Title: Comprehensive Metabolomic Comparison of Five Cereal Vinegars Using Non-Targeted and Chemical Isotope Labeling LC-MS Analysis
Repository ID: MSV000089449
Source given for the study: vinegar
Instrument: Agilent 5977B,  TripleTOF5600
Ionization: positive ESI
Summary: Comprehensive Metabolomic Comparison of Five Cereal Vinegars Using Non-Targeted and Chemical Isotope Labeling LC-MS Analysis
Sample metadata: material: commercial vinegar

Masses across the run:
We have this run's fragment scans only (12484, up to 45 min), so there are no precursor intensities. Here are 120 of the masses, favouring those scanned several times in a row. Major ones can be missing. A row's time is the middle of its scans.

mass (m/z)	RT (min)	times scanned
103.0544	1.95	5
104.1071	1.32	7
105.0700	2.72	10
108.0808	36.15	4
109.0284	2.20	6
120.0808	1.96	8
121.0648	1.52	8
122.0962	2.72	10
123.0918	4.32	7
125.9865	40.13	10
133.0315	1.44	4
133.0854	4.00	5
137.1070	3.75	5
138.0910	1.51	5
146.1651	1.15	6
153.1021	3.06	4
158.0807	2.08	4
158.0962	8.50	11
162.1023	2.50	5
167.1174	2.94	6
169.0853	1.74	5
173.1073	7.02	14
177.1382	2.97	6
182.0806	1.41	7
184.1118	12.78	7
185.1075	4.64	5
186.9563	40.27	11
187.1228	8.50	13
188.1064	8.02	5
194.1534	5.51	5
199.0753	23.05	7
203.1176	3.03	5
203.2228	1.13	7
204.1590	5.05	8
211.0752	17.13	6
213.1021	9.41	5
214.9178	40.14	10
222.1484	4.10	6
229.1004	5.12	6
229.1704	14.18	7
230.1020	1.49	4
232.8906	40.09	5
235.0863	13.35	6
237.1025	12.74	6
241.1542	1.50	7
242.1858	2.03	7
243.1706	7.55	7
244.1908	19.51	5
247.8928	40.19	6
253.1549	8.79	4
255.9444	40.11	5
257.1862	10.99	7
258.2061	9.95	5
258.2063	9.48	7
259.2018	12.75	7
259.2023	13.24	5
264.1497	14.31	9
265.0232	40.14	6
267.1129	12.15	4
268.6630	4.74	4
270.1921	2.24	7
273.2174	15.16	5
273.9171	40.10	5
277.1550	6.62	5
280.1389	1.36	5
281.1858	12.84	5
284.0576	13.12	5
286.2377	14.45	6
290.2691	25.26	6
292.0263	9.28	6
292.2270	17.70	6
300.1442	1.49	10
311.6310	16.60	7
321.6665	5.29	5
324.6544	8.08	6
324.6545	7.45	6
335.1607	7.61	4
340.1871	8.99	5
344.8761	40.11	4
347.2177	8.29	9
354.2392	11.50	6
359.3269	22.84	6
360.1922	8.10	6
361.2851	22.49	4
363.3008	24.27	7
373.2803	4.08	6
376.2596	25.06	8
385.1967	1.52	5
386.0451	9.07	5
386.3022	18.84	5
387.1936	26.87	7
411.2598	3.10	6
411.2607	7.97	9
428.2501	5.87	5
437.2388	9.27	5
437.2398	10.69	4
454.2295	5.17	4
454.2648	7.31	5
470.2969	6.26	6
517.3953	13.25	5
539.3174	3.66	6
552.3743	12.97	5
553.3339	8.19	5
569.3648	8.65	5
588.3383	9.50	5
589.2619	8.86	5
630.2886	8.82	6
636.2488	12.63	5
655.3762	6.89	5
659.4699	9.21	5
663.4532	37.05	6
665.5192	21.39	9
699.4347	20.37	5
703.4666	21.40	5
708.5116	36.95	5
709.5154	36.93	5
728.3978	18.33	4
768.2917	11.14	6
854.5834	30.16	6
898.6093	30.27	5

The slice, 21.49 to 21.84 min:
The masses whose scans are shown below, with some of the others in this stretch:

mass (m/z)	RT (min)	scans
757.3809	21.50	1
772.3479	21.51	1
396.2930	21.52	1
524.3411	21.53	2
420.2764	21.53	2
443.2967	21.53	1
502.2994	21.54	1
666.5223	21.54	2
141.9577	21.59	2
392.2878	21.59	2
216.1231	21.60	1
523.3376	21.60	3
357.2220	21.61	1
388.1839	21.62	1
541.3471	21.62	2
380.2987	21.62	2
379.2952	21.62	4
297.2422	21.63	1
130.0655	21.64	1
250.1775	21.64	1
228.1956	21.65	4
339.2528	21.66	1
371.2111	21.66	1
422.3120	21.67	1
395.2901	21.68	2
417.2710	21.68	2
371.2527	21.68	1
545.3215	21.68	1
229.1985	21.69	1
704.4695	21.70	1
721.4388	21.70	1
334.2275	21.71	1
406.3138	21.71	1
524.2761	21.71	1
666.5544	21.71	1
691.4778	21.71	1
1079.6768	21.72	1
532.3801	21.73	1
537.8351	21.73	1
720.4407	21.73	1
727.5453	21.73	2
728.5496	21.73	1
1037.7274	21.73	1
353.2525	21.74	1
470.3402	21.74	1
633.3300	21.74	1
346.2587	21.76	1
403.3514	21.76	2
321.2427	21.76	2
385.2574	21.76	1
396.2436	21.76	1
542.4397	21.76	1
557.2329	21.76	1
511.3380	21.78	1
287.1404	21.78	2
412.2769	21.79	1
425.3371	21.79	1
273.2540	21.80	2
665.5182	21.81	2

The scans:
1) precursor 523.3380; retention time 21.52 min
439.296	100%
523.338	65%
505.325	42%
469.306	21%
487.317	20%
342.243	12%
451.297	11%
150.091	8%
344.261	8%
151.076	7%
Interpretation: Precursor loses 2 H2O to 487.317, 3 H2O to 469.306. Formula candidates: C28H47N2O7+ 0.74. Top candidate: [M+H]+ of C28H46N2O7. Under C28H47N2O7+: fragments: 505.325 C28H45N2O6+, 487.317 C28H43N2O5+, 469.306 C28H41N2O4+, 451.297 C28H39N2O3+, 439.296 C27H39N2O3+, 344.261 C22H34NO2+, 342.243 C22H32NO2+, 151.076 C9H11O2+, 150.091 C9H12NO+. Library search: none.

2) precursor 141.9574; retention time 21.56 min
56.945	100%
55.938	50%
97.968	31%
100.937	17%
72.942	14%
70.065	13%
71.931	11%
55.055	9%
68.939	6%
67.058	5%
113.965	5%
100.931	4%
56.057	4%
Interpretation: Likely inorganic or metal-containing ion. Confidence 0.80.

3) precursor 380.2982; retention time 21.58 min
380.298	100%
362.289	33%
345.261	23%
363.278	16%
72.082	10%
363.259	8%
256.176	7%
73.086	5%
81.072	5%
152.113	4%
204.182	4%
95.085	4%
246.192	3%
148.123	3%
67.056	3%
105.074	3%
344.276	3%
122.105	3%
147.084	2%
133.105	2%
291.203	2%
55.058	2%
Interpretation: Tentative composition C22H39N2O3+. The selected precursor is its M+1 isotope peak.

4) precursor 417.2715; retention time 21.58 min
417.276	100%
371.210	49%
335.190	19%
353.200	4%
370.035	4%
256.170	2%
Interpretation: Ion formula C22H38N2NaO4+; adduct and structure open. This ion alone may not settle the call.

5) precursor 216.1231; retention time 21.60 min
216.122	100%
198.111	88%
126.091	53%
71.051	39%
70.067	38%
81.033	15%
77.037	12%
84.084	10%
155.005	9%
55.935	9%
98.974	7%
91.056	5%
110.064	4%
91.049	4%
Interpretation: Tentative composition C10H18NO4+. The call may need more than this one scan.

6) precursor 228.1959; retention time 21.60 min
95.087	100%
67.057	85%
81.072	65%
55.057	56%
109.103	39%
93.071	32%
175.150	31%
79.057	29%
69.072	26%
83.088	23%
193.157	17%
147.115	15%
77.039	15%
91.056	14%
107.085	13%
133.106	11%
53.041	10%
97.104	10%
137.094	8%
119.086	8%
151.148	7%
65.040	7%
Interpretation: Ion formula C13H26NO2+; adduct and structure open. A better scan would help confirm this. Some main peaks are unassigned, so the spectrum may be mixed.

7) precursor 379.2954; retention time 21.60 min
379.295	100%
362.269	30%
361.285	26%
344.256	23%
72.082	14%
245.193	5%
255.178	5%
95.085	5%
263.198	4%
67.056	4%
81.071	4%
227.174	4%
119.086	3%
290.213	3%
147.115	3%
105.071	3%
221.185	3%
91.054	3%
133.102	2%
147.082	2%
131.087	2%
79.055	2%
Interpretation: Likely formula C22H38N2O3 ([M+H]+, ion C22H39N2O3+). A better scan would help confirm this. Confidence 0.78.
Peak assignments: 379.295 = C22H39N2O3+ (precursor) | 362.269 = C22H36NO3+ (loss of NH3) | 361.285 = C22H37N2O2+ (loss of H2O) | 344.256 = C22H34NO2+ (loss of H2O + NH3) | 290.213 = C18H28NO2+ (loss of C4H11NO) | 227.174 = C12H23N2O2+ | 221.185 = C10H25N2O3+ | 133.102 = C10H13+ | 119.086 = C9H11+ | 95.085 = C7H11+ | 91.054 = C7H7+ | 81.071 = C6H9+ | 79.055 = C6H7+

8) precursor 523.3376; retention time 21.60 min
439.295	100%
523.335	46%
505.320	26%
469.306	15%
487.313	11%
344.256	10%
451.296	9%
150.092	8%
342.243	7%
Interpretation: Precursor loses 3 H2O to 469.306. Formula candidates: C28H47N2O7+ 0.22. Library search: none.

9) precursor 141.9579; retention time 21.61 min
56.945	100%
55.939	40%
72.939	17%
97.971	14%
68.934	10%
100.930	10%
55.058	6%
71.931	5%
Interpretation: Likely inorganic or metal-containing ion. Confidence 0.80.

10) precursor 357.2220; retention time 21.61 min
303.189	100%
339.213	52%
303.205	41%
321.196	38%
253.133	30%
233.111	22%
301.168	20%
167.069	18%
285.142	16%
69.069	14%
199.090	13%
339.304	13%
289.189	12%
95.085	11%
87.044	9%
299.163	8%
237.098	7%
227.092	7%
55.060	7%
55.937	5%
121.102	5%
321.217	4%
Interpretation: Precursor loses H2O to 339.213, 3 H2O to 303.189. Small ions: 121.102 C9H13+, 87.044 C4H7O2+, 69.069 C5H9+. No formula scored well. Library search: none.

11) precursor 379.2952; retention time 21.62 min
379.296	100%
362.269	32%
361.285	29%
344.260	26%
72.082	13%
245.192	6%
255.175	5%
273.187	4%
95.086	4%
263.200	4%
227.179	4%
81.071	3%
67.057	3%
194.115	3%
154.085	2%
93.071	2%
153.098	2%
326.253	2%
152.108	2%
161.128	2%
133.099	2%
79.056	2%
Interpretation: Likely formula C22H38N2O3 ([M+H]+, ion C22H39N2O3+). A better scan would help confirm this. Confidence 0.78.
Peak assignments: 379.296 = C22H39N2O3+ (precursor) | 362.269 = C22H36NO3+ (loss of NH3) | 361.285 = C22H37N2O2+ (loss of H2O) | 344.260 = C22H34NO2+ (loss of H2O + NH3) | 263.200 = C17H27O2+ | 245.192 = C17H25O+ | 161.128 = C7H17N2O2+ | 154.085 = C8H12NO2+ | 152.108 = C9H14NO+ | 95.086 = C7H11+ | 93.071 = C7H9+ | 81.071 = C6H9+ | 72.082 = C4H10N+

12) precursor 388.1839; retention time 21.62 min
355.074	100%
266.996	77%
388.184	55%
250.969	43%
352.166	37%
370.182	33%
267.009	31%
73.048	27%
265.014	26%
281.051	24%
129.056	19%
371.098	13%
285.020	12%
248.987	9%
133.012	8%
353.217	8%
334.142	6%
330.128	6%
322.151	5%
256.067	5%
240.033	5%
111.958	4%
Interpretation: Likely siloxane background ion. Confidence 0.95.

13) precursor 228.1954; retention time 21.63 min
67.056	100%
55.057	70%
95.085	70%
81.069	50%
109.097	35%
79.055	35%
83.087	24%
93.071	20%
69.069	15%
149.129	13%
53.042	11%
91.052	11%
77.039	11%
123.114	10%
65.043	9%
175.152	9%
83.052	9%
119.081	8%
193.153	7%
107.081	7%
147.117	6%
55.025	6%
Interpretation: Ion formula C13H26NO2+; adduct and structure open. A better scan would help confirm this.

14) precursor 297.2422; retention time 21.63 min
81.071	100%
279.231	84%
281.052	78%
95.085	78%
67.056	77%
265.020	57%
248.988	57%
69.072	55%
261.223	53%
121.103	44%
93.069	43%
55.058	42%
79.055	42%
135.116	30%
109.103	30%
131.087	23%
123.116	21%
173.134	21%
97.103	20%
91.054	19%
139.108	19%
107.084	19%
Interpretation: Ion formula C18H33O3+; adduct and structure open.

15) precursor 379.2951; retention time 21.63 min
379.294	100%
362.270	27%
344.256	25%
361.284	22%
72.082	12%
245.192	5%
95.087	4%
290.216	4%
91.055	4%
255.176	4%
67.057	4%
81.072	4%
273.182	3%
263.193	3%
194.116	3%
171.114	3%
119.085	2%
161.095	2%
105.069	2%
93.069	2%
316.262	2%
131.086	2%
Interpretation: Likely formula C22H38N2O3 ([M+H]+, ion C22H39N2O3+). Confidence 0.78.
Peak assignments: 379.294 = C22H39N2O3+ (precursor) | 362.270 = C22H36NO3+ (loss of NH3) | 361.284 = C22H37N2O2+ (loss of H2O) | 344.256 = C22H34NO2+ (loss of H2O + NH3) | 316.262 = C21H34NO+ (loss of CH5NO2) | 194.116 = C11H16NO2+ | 171.114 = C8H15N2O2+ | 131.086 = C10H11+ | 119.085 = C9H11+ | 105.069 = C8H9+ | 93.069 = C7H9+ | 91.055 = C7H7+

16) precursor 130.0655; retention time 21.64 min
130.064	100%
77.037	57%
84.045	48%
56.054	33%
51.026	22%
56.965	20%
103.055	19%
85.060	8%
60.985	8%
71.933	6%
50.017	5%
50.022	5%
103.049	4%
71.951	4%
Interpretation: Ion formula C9H8N+; adduct and structure open.

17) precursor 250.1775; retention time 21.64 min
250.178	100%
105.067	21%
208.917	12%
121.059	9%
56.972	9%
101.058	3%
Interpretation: Tentative composition C13H25NNaO2+.

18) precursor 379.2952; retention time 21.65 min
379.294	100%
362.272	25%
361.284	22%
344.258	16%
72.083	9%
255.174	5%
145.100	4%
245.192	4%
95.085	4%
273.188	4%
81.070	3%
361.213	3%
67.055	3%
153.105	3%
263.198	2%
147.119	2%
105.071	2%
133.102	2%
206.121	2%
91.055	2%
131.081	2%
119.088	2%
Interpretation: Ion formula C22H39N2O3+; adduct and structure open.

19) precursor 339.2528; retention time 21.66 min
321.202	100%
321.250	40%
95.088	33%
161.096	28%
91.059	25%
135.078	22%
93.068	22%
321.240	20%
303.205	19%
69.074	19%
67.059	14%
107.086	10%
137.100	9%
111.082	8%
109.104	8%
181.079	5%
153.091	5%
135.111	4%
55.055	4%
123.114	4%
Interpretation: Tentative composition C20H35O4+. Some main peaks are unassigned, so the spectrum may be mixed.

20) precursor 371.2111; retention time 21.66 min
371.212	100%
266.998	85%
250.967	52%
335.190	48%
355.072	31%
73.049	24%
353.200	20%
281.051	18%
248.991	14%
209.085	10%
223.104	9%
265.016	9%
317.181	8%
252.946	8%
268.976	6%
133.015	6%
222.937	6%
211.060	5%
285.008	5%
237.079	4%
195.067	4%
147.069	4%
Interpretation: Precursor loses H2O to 353.200, 2 H2O to 335.190. No formula scored well. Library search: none.

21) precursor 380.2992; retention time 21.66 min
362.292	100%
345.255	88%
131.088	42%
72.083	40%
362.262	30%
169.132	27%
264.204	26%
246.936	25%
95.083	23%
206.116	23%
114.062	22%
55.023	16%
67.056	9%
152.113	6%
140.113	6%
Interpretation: Ion formula C22H39N2O3+; adduct and structure open. The selected precursor is its M+1 isotope peak.

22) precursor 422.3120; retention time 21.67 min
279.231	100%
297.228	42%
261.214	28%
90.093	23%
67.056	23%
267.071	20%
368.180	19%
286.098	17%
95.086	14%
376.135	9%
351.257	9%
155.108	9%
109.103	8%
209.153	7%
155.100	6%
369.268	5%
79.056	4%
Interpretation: Small ions: 155.108 C9H15O2+, 95.086 C7H11+. No formula scored well. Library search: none.

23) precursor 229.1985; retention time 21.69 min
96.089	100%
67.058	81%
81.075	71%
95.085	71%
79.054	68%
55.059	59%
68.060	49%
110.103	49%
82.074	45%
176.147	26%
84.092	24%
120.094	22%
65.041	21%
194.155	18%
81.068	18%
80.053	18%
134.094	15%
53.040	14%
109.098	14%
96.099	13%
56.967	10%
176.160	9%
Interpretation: Ion formula C13H26NO2+; adduct and structure open. The selected precursor is its M+1 isotope peak.

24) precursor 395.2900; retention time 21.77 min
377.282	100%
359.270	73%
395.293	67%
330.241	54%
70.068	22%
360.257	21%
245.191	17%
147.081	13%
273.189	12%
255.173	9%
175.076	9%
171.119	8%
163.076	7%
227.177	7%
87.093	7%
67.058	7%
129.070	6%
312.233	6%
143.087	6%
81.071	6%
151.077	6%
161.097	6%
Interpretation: Likely formula C22H38N2O4 ([M+H]+, ion C22H39N2O4+). Confidence 0.80.
Peak assignments: 395.293 = C22H39N2O4+ (precursor) | 377.282 = C22H37N2O3+ (loss of H2O) | 359.270 = C22H35N2O2+ (loss of 2 H2O) | 330.241 = C21H32NO2+ | 312.233 = C21H30NO+ | 245.191 = C17H25O+ | 175.076 = C11H11O2+ | 163.076 = C10H11O2+ | 161.097 = C11H13O+ | 147.081 = C10H11O+ | 129.070 = C10H9+ | 81.071 = C6H9+

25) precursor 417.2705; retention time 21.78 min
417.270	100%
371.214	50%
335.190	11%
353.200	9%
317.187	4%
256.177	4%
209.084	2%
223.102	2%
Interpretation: Ion formula C22H38N2NaO4+; adduct and structure open. This ion alone may not settle the call.

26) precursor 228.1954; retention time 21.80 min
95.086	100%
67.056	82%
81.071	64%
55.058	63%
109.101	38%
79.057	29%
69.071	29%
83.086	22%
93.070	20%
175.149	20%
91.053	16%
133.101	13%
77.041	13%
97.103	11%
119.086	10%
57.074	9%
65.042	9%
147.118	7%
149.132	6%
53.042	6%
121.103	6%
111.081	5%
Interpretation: Tentative composition C13H26NO2+. This ion alone may not settle the call.

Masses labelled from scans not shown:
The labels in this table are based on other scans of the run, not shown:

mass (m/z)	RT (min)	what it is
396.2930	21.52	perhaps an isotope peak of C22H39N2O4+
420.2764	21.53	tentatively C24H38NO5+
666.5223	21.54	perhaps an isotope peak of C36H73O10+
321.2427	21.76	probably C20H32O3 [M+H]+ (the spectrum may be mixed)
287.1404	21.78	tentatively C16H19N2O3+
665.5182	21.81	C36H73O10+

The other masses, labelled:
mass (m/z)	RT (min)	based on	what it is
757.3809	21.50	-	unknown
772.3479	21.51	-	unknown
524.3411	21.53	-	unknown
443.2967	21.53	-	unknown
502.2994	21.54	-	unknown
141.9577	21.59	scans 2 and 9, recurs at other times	probably an inorganic or metal-containing ion (perhaps background, or a peak's tail)
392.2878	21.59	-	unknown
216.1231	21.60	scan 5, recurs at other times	tentatively C10H18NO4+ (perhaps background, or a peak's tail)
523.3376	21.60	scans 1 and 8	unknown
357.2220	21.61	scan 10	unknown
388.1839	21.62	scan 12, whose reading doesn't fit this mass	unknown
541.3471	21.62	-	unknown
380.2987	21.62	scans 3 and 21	perhaps an isotope peak of C22H39N2O3+
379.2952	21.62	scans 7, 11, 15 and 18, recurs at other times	probably C22H38N2O3 [M+H]+ (perhaps background, or a peak's tail)
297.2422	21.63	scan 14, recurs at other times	probably C18H33O3+ (perhaps background, or a peak's tail)
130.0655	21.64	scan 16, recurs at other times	probably C9H8N+ (perhaps background, or a peak's tail)
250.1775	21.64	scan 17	tentatively C13H25NNaO2+
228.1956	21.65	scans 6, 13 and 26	probably C13H26NO2+ (the spectrum may be mixed)
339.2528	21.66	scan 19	tentatively C20H35O4+ (the spectrum may be mixed)
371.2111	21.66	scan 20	unknown
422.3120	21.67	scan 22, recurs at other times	unknown (perhaps background, or a peak's tail)
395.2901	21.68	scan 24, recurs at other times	probably C22H38N2O4 [M+H]+ (perhaps background, or a peak's tail)
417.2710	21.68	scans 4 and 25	probably C22H38N2NaO4+
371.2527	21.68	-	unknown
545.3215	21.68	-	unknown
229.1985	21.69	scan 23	perhaps an isotope peak of C13H26NO2+
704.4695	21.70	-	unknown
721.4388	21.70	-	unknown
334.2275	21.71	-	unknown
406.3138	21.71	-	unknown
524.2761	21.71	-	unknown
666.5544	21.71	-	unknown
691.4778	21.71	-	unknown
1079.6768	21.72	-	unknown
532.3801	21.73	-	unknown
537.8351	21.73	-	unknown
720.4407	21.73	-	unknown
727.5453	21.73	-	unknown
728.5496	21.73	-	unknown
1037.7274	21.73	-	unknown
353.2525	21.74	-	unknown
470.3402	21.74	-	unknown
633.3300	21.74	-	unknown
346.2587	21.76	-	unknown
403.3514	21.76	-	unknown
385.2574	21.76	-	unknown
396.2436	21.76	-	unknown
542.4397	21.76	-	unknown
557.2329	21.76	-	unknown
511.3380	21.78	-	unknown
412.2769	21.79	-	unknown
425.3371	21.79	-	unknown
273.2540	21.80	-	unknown